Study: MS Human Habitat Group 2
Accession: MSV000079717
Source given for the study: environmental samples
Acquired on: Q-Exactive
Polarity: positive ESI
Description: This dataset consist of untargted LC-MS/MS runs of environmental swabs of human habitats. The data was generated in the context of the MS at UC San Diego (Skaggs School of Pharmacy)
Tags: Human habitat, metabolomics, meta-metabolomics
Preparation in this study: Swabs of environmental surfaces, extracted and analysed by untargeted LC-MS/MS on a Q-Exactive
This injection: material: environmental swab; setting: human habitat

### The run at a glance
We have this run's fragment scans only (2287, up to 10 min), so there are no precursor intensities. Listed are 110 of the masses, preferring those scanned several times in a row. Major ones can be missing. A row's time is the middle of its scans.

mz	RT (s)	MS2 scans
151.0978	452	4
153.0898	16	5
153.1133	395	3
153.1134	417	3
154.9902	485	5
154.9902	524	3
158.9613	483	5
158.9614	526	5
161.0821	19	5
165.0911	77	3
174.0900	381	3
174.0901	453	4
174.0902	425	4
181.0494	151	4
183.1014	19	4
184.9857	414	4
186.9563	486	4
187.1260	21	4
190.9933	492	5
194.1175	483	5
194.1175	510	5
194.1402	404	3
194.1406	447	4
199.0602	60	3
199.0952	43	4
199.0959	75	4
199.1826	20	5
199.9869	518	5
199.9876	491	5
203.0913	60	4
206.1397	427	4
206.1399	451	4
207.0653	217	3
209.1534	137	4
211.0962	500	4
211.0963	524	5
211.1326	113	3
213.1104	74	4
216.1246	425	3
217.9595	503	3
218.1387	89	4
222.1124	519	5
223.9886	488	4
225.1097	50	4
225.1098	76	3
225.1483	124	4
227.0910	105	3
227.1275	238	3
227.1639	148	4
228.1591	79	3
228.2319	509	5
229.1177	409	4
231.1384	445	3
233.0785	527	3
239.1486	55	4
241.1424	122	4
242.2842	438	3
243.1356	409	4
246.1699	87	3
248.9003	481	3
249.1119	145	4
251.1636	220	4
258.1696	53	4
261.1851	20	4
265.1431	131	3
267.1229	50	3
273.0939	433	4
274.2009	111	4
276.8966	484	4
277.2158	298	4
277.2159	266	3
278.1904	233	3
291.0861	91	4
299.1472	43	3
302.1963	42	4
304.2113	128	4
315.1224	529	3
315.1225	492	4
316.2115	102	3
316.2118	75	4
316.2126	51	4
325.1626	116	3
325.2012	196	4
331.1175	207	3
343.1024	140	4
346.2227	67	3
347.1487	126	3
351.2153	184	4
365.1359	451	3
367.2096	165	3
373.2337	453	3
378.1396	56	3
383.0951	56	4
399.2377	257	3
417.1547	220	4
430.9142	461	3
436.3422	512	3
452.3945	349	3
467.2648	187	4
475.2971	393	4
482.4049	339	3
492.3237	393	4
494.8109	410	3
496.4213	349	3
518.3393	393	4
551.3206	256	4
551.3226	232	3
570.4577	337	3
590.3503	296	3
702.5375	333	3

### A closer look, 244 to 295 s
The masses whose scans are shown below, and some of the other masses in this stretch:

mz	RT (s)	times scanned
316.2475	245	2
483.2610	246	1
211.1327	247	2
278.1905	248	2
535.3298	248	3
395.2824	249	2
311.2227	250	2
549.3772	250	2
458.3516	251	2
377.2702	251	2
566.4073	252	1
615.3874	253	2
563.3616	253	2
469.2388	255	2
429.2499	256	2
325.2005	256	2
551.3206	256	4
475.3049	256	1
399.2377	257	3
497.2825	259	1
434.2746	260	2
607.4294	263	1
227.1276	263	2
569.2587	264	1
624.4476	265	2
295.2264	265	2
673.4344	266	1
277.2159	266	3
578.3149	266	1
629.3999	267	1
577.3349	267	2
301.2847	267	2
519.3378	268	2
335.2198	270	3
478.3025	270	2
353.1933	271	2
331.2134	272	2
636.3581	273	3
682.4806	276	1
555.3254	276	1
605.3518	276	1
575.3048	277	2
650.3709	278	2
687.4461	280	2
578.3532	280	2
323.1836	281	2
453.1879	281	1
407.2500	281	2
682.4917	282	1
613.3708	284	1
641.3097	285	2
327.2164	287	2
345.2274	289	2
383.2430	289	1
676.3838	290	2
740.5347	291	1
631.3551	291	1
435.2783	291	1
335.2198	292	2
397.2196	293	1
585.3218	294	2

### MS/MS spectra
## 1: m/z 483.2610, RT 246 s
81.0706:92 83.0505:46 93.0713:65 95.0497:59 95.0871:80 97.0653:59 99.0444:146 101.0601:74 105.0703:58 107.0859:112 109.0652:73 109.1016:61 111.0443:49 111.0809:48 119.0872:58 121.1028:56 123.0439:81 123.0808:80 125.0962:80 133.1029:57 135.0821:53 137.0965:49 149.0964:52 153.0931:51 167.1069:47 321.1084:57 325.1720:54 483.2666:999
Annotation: Fragments with one fitting formula: 149.0964 C10H13O+, 137.0965 C9H13O+, 111.0809 C7H11O+, 111.0443 C6H7O2+, 109.1016 C8H13+, 109.0652 C7H9O+, 107.0859 C8H11+, 105.0703 C8H9+, 101.0601 C5H9O2+, 99.0444 C5H7O2+, 97.0653 C6H9O+, 95.0497 C6H7O+, 81.0706 C6H9+. No formula scored well. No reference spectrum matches.

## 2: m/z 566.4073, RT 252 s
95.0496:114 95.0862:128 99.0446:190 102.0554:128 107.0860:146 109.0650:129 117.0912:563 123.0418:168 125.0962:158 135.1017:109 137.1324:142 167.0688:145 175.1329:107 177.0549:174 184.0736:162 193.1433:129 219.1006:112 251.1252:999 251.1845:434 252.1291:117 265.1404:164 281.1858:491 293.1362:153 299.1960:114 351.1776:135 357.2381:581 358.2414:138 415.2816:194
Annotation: Fragments with one fitting formula: 137.1324 C10H17+, 135.1017 C6H15O3+, 117.0912 C6H13O2+, 109.0650 C7H9O+, 107.0860 C8H11+, 102.0554 C4H8NO2+, 99.0446 C5H7O2+, 95.0862 C7H11+, 95.0496 C6H7O+. No formula scored well. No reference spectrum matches.

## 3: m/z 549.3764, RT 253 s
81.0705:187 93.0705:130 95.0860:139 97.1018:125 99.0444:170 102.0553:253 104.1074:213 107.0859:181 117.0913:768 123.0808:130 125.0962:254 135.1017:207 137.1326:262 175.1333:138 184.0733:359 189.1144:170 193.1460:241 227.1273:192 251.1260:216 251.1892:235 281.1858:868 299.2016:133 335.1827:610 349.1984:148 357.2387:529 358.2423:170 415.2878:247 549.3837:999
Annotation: Fragments with one fitting formula: 137.1326 C10H17+, 135.1017 C6H15O3+, 117.0913 C6H13O2+, 107.0859 C8H11+, 104.1074 C5H14NO+, 102.0553 C4H8NO2+, 99.0444 C5H7O2+, 97.1018 C7H13+, 95.0860 C7H11+, 93.0705 C7H9+, 81.0705 C6H9+. Possible markers: 104.1074 (choline). No formula scored well. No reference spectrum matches.

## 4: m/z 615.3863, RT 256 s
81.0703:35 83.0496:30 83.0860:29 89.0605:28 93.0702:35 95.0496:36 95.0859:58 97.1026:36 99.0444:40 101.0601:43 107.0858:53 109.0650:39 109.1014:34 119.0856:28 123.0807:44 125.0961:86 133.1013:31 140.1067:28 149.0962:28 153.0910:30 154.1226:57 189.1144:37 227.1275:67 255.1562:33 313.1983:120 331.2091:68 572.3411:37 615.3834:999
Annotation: Fragments with one fitting formula: 149.0962 C10H13O+, 133.1013 C10H13+, 119.0856 C9H11+, 109.1014 C8H13+, 109.0650 C7H9O+, 107.0858 C8H11+, 101.0601 C5H9O2+, 99.0444 C5H7O2+, 95.0859 C7H11+, 95.0496 C6H7O+, 93.0702 C7H9+, 89.0605 C4H9O2+, 83.0860 C6H11+, 83.0496 C5H7O+, 81.0703 C6H9+. Possible markers: 89.0605 (polyethylene glycol unit). No formula scored well. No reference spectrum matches.

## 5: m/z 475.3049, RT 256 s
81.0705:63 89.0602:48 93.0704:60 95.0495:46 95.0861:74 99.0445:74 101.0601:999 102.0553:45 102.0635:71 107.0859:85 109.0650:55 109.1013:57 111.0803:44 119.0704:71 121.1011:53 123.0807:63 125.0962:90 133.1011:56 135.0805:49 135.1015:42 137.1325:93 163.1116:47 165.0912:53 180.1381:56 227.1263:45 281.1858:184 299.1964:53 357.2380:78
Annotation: C28H43O6+; most likely C28H42O6 as [M+H]+. No structure assigned. Confidence 0.77.
Structure candidates for C28H42O6 [M+H]+, most likely first: Ambruticin, CCC1OC(C(C)=CC(C)C=CC2C(C)C2C=CC2OC(CC(=O)O)CC(O)C2O)CC=C1C (17%) | none of these (83%)
Fragment ions: m/z 81.0705 C6H9+ | m/z 93.0704 C7H9+ | m/z 95.0495 C6H7O+ | m/z 95.0861 C7H11+ | m/z 99.0445 C5H7O2+ | m/z 101.0601 C5H9O2+ | m/z 107.0859 C8H11+ | m/z 109.0650 C7H9O+ | m/z 109.1013 C8H13+ | m/z 111.0803 C7H11O+ | m/z 119.0704 C5H11O3+ | m/z 121.1011 C9H13+ | m/z 133.1011 C10H13+ | m/z 135.1015 C6H15O3+ | m/z 137.1325 C10H17+ | m/z 163.1116 C11H15O+ | m/z 165.0912 C10H13O2+

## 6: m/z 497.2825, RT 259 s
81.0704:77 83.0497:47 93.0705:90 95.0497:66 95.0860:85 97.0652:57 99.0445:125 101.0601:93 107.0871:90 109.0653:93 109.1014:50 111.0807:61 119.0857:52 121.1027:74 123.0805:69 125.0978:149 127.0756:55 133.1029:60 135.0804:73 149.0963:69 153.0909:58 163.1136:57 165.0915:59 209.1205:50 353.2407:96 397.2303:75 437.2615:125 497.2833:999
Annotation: Precursor loses C2H4O2 to 437.2615. Fragments with one fitting formula: 149.0963 C10H13O+, 127.0756 C7H11O2+, 119.0857 C9H11+, 111.0807 C7H11O+, 109.1014 C8H13+, 109.0653 C7H9O+, 101.0601 C5H9O2+, 99.0445 C5H7O2+, 97.0652 C6H9O+, 95.0860 C7H11+, 95.0497 C6H7O+, 93.0705 C7H9+, 83.0497 C5H7O+, 81.0704 C6H9+. No formula scored well. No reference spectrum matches.

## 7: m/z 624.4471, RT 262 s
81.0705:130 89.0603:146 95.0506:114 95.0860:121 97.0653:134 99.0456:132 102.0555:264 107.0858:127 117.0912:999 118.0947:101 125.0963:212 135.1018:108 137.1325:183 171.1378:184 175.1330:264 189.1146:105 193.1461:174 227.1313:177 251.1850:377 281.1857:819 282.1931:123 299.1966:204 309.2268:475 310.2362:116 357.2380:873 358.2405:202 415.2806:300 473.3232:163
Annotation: Fragments with one fitting formula: 137.1325 C10H17+, 135.1018 C6H15O3+, 117.0912 C6H13O2+, 107.0858 C8H11+, 102.0555 C4H8NO2+, 97.0653 C6H9O+, 95.0860 C7H11+, 89.0603 C4H9O2+, 81.0705 C6H9+. No formula scored well. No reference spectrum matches.

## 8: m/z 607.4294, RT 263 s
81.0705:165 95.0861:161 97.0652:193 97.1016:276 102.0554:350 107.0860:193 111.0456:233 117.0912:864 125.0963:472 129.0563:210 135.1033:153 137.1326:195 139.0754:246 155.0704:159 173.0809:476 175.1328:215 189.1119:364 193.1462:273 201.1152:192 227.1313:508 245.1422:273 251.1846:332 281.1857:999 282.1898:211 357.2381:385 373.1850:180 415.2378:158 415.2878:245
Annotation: Fragments with one fitting formula: 155.0704 C8H11O3+, 137.1326 C10H17+, 117.0912 C6H13O2+, 107.0860 C8H11+, 102.0554 C4H8NO2+, 97.1016 C7H13+, 97.0652 C6H9O+, 95.0861 C7H11+, 81.0705 C6H9+. No formula scored well. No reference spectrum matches.

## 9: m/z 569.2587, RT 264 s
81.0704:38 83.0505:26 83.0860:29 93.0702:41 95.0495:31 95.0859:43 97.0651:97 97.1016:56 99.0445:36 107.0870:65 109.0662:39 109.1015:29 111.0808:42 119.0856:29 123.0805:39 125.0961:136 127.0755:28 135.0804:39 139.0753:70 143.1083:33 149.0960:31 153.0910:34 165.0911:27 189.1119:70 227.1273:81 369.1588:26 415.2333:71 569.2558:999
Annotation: Best ion formula, uncertain: C26H42NaO12+. This ion alone may not settle the call. Confidence 0.55.
Fragment ions: m/z 81.0704 C6H9+ | m/z 83.0860 C6H11+ | m/z 93.0702 C7H9+ | m/z 95.0495 C6H7O+ | m/z 95.0859 C7H11+ | m/z 97.0651 C6H9O+ | m/z 97.1016 C7H13+ | m/z 99.0445 C5H7O2+ | m/z 109.1015 C8H13+ | m/z 111.0808 C7H11O+ | m/z 119.0856 C9H11+ | m/z 127.0755 C7H11O2+ | m/z 139.0753 C8H11O2+ | m/z 149.0960 C10H13O+ | m/z 153.0910 C9H13O2+ | m/z 165.0911 C10H13O2+ | m/z 189.1119 C9H17O4+ | m/z 227.1273 C12H19O4+ | m/z 415.2333 C21H35O8+ | m/z 569.2558 C26H42NaO12+ (precursor)

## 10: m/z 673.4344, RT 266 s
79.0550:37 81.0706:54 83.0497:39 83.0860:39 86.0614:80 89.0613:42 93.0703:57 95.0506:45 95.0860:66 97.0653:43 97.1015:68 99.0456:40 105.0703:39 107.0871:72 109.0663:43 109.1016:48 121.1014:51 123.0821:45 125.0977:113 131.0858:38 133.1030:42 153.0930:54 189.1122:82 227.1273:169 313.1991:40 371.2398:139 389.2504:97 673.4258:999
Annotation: Fragments with one fitting formula: 131.0858 C10H11+, 121.1014 C9H13+, 109.1016 C8H13+, 105.0703 C8H9+, 97.1015 C7H13+, 97.0653 C6H9O+, 95.0860 C7H11+, 93.0703 C7H9+, 83.0860 C6H11+, 83.0497 C5H7O+, 81.0706 C6H9+, 79.0550 C6H7+. No formula scored well. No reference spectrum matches.

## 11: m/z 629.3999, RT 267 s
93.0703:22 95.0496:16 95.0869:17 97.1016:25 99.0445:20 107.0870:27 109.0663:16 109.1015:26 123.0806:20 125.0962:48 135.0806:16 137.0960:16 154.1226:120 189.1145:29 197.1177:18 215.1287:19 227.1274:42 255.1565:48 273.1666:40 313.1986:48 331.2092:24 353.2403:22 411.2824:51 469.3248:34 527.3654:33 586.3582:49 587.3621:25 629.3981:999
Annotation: Best ion formula, uncertain: C32H57N2O10+. Confidence 0.58.
Structure candidates for C32H53NO10 [M+NH4]+, most likely first: Onnamide F methyl ester, C=C1CC(OC)(C(O)C(=O)NC(OC)C2CC(OC)C(C)(C)C(CC(O)CCCC=CC=CC(=O)OC)O2)OC(C)C1C (10%) | none of these (90%)
Fragment ions: m/z 93.0703 C7H9+ | m/z 95.0496 C6H7O+ | m/z 97.1016 C7H13+ | m/z 99.0445 C5H7O2+ | m/z 109.1015 C8H13+ | m/z 137.0960 C9H13O+ | m/z 154.1226 C9H16NO+ | m/z 189.1145 C12H15NO+• | m/z 197.1177 C11H17O3+ | m/z 215.1287 C11H19O4+ | m/z 227.1274 C12H19O4+ | m/z 255.1565 C9H23N2O6+ | m/z 313.1986 C12H29N2O7+ | m/z 586.3582 C30H52NO10+ | m/z 629.3981 C32H57N2O10+ (precursor)

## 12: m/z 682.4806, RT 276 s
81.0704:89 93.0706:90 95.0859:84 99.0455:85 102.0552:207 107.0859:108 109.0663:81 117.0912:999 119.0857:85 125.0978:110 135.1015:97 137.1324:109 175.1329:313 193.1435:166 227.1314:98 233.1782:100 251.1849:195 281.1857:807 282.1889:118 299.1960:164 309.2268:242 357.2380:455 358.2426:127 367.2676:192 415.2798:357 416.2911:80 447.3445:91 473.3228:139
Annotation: Fragments with one fitting formula: 137.1324 C10H17+, 135.1015 C6H15O3+, 119.0857 C9H11+, 117.0912 C6H13O2+, 107.0859 C8H11+, 102.0552 C4H8NO2+, 95.0859 C7H11+, 93.0706 C7H9+, 81.0704 C6H9+. No formula scored well. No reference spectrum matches.

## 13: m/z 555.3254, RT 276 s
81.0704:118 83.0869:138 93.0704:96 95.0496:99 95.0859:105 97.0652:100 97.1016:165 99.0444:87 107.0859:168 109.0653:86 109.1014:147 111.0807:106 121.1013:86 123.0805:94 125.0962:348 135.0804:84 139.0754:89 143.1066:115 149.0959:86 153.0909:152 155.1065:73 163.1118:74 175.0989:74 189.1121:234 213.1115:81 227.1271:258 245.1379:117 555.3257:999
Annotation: Fragments with one fitting formula: 163.1118 C11H15O+, 121.1013 C9H13+, 111.0807 C7H11O+, 109.1014 C8H13+, 109.0653 C7H9O+, 107.0859 C8H11+, 99.0444 C5H7O2+, 97.1016 C7H13+, 97.0652 C6H9O+, 95.0859 C7H11+, 95.0496 C6H7O+, 93.0704 C7H9+, 81.0704 C6H9+. No formula scored well. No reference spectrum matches.

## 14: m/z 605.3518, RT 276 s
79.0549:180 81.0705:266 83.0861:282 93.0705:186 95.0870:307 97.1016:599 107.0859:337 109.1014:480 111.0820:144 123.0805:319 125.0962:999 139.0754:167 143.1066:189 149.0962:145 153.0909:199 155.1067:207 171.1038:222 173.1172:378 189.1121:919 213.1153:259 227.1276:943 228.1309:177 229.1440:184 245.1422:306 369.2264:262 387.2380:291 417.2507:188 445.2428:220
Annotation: Best ion formula, uncertain: C30H53O12+. Confidence 0.51.
Fragment ions: m/z 79.0549 C6H7+ | m/z 81.0705 C6H9+ | m/z 83.0861 C6H11+ | m/z 93.0705 C7H9+ | m/z 97.1016 C7H13+ | m/z 107.0859 C8H11+ | m/z 109.1014 C8H13+ | m/z 139.0754 C8H11O2+ | m/z 143.1066 C8H15O2+ | m/z 149.0962 C10H13O+ | m/z 153.0909 C9H13O2+ | m/z 155.1067 C9H15O2+ | m/z 173.1172 C9H17O3+ | m/z 189.1121 C9H17O4+ | m/z 227.1276 C12H19O4+ | m/z 229.1440 C12H21O4+ | m/z 369.2264 C20H33O6+ | m/z 387.2380 C20H35O7+ | m/z 417.2507 C21H37O8+ | m/z 445.2428 C22H37O9+

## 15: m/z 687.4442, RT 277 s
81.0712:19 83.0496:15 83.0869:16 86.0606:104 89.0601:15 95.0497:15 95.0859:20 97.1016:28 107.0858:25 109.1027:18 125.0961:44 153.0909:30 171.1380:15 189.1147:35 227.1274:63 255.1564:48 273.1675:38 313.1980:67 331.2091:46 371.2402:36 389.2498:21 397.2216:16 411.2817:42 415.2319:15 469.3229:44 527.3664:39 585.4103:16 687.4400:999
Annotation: Fragments with one fitting formula: 107.0858 C8H11+, 97.1016 C7H13+, 95.0859 C7H11+, 95.0497 C6H7O+, 89.0601 C4H9O2+, 86.0606 C4H8NO+, 83.0496 C5H7O+. No formula scored well. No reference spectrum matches.

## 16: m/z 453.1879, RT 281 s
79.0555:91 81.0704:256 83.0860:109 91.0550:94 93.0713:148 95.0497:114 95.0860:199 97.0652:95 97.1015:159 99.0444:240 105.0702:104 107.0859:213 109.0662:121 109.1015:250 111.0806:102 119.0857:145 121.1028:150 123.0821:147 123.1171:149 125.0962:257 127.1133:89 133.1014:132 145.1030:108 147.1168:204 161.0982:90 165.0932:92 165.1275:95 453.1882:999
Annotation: Fragments with one fitting formula: 147.1168 C11H15+, 133.1014 C10H13+, 123.1171 C9H15+, 119.0857 C9H11+, 111.0806 C7H11O+, 109.1015 C8H13+, 107.0859 C8H11+, 105.0702 C8H9+, 99.0444 C5H7O2+, 97.1015 C7H13+, 97.0652 C6H9O+, 95.0860 C7H11+, 95.0497 C6H7O+, 91.0550 C7H7+, 83.0860 C6H11+, 81.0704 C6H9+. Possible markers: 91.0550 (benzyl or tropylium). No formula scored well. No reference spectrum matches. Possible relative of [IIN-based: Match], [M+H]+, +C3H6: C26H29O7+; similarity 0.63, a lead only.

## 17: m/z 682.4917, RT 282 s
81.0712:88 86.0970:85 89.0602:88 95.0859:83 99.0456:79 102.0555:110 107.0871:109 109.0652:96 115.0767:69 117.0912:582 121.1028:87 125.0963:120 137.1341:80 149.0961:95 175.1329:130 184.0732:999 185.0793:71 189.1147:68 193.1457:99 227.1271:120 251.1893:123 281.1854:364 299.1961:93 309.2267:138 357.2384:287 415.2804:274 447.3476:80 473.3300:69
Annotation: Fragments with one fitting formula: 117.0912 C6H13O2+, 109.0652 C7H9O+, 102.0555 C4H8NO2+, 95.0859 C7H11+, 89.0602 C4H9O2+, 86.0970 C5H12N+. No formula scored well. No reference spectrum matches.

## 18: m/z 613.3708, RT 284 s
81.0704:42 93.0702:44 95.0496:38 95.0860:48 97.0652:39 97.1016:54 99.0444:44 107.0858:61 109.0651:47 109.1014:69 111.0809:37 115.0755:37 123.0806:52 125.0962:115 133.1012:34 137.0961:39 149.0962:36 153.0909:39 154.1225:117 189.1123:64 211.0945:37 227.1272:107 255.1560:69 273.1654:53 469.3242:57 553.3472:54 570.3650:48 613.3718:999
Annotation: Precursor loses HNCO to 570.3650. Fragments with one fitting formula: 149.0962 C10H13O+, 133.1012 C10H13+, 115.0755 C6H11O2+, 111.0809 C7H11O+, 109.1014 C8H13+, 109.0651 C7H9O+, 107.0858 C8H11+, 99.0444 C5H7O2+, 97.1016 C7H13+, 97.0652 C6H9O+, 95.0860 C7H11+, 95.0496 C6H7O+, 93.0702 C7H9+, 81.0704 C6H9+. Candidate ion formulas, none certain: C31H53N2O10+, score 0.08. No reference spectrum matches.

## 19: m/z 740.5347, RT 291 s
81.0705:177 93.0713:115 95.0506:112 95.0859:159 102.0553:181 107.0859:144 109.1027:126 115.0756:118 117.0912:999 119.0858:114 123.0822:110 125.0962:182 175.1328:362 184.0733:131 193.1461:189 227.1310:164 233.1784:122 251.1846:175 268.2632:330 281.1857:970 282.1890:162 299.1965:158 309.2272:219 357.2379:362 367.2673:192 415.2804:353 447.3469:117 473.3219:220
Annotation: Fragments with one fitting formula: 119.0858 C9H11+, 117.0912 C6H13O2+, 115.0756 C6H11O2+, 107.0859 C8H11+, 102.0553 C4H8NO2+, 95.0859 C7H11+, 81.0705 C6H9+. No formula scored well. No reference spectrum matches.

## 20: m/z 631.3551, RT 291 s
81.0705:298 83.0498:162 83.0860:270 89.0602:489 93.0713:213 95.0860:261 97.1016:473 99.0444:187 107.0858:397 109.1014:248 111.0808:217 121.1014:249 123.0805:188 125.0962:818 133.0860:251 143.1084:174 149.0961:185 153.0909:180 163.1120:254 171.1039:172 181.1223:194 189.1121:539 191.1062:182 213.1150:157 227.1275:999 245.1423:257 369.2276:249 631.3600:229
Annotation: Fragments with one fitting formula: 163.1120 C11H15O+, 133.0860 C6H13O3+, 121.1014 C9H13+, 111.0808 C7H11O+, 109.1014 C8H13+, 107.0858 C8H11+, 99.0444 C5H7O2+, 97.1016 C7H13+, 95.0860 C7H11+, 89.0602 C4H9O2+, 83.0860 C6H11+, 83.0498 C5H7O+, 81.0705 C6H9+. Possible markers: 133.0860 (polyethylene glycol unit), 89.0602 (polyethylene glycol unit). No formula scored well. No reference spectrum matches.

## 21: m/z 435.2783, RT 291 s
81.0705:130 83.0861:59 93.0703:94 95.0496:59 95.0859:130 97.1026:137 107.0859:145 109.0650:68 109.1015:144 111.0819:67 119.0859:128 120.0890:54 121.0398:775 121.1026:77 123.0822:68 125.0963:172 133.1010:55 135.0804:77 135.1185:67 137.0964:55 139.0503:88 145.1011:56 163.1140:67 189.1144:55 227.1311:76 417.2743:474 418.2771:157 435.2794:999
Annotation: Fragments with one fitting formula: 145.1011 C11H13+, 139.0503 C6H7N2O2+, 137.0964 C9H13O+, 133.1010 C10H13+, 119.0859 C9H11+, 109.1015 C8H13+, 109.0650 C7H9O+, 107.0859 C8H11+, 95.0859 C7H11+, 95.0496 C6H7O+, 93.0703 C7H9+, 83.0861 C6H11+, 81.0705 C6H9+. No formula scored well. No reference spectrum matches.

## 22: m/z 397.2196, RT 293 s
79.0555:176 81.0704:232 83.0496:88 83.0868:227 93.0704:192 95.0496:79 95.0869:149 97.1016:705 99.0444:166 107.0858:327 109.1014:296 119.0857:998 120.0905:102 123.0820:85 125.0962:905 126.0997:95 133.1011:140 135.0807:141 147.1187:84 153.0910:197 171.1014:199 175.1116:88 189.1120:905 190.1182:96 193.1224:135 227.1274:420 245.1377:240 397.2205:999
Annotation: Best ion formula, uncertain: C19H34NaO7+. The call may need more than this one scan. Confidence 0.64.
Fragment ions: m/z 81.0704 C6H9+ | m/z 83.0496 C5H7O+ | m/z 93.0704 C7H9+ | m/z 95.0496 C6H7O+ | m/z 97.1016 C7H13+ | m/z 99.0444 C5H7O2+ | m/z 107.0858 C8H11+ | m/z 109.1014 C8H13+ | m/z 119.0857 C9H11+ | m/z 133.1011 C10H13+ | m/z 153.0910 C9H13O2+ | m/z 171.1014 C9H15O3+ | m/z 175.1116 C12H15O+ | m/z 189.1120 C9H17O4+ | m/z 193.1224 C12H17O2+ | m/z 227.1274 C12H19O4+ | m/z 245.1377 C12H21O5+ | m/z 397.2205 C19H34NaO7+ (precursor)

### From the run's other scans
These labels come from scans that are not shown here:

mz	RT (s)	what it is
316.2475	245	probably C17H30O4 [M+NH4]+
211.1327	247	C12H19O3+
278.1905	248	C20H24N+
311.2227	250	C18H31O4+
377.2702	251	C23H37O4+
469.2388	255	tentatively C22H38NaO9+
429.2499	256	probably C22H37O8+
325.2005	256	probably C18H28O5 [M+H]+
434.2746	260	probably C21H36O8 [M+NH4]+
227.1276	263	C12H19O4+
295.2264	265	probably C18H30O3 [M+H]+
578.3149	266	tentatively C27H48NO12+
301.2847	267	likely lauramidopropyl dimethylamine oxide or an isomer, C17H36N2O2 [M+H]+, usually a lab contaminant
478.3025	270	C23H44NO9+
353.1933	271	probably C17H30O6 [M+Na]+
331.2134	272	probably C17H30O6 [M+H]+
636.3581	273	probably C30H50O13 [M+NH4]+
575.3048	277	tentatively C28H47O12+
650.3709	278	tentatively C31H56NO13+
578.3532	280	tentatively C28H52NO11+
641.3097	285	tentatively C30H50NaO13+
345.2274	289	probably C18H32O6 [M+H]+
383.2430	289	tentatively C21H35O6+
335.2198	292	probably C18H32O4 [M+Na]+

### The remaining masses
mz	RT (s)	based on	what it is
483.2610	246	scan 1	unassigned
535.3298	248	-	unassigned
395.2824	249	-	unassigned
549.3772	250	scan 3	unassigned
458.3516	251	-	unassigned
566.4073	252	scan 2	unassigned
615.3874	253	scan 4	unassigned
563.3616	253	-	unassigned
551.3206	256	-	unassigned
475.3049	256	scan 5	probably C28H42O6 [M+H]+
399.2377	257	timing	probably [M+H-H2O]+ of the molecule that gives 434.2746 (C21H36O8)
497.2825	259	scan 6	unassigned
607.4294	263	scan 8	unassigned
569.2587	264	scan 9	tentatively C26H42NaO12+
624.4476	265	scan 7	unassigned
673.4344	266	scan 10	unassigned
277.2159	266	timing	probably [M+H-H2O]+ of the molecule that gives 295.2264 (C18H30O3)
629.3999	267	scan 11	tentatively C32H57N2O10+
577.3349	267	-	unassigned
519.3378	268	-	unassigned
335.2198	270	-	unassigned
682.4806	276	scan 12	unassigned
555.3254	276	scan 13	unassigned
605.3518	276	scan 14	tentatively C30H53O12+
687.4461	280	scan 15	unassigned
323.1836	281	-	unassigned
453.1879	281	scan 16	unassigned
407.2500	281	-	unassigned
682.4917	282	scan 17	unassigned
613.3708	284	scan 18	unassigned
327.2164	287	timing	probably [M+H-H2O]+ of the molecule that gives 345.2274 (C18H32O6)
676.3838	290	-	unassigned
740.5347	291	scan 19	unassigned
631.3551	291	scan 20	unassigned
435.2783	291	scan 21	unassigned
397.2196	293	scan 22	tentatively C19H34NaO7+
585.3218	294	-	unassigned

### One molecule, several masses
- At 260 s, 2 masses probably come from one molecule, C21H36O8: 434.2746 [M+NH4]+ and 399.2377 [M+H-H2O]+.
- At 265 s, 2 masses probably come from one molecule, C18H30O3: 295.2264 [M+H]+ and 277.2159 [M+H-H2O]+.
- At 289 s, 2 masses probably come from one molecule, C18H32O6: 345.2274 [M+H]+ and 327.2164 [M+H-H2O]+.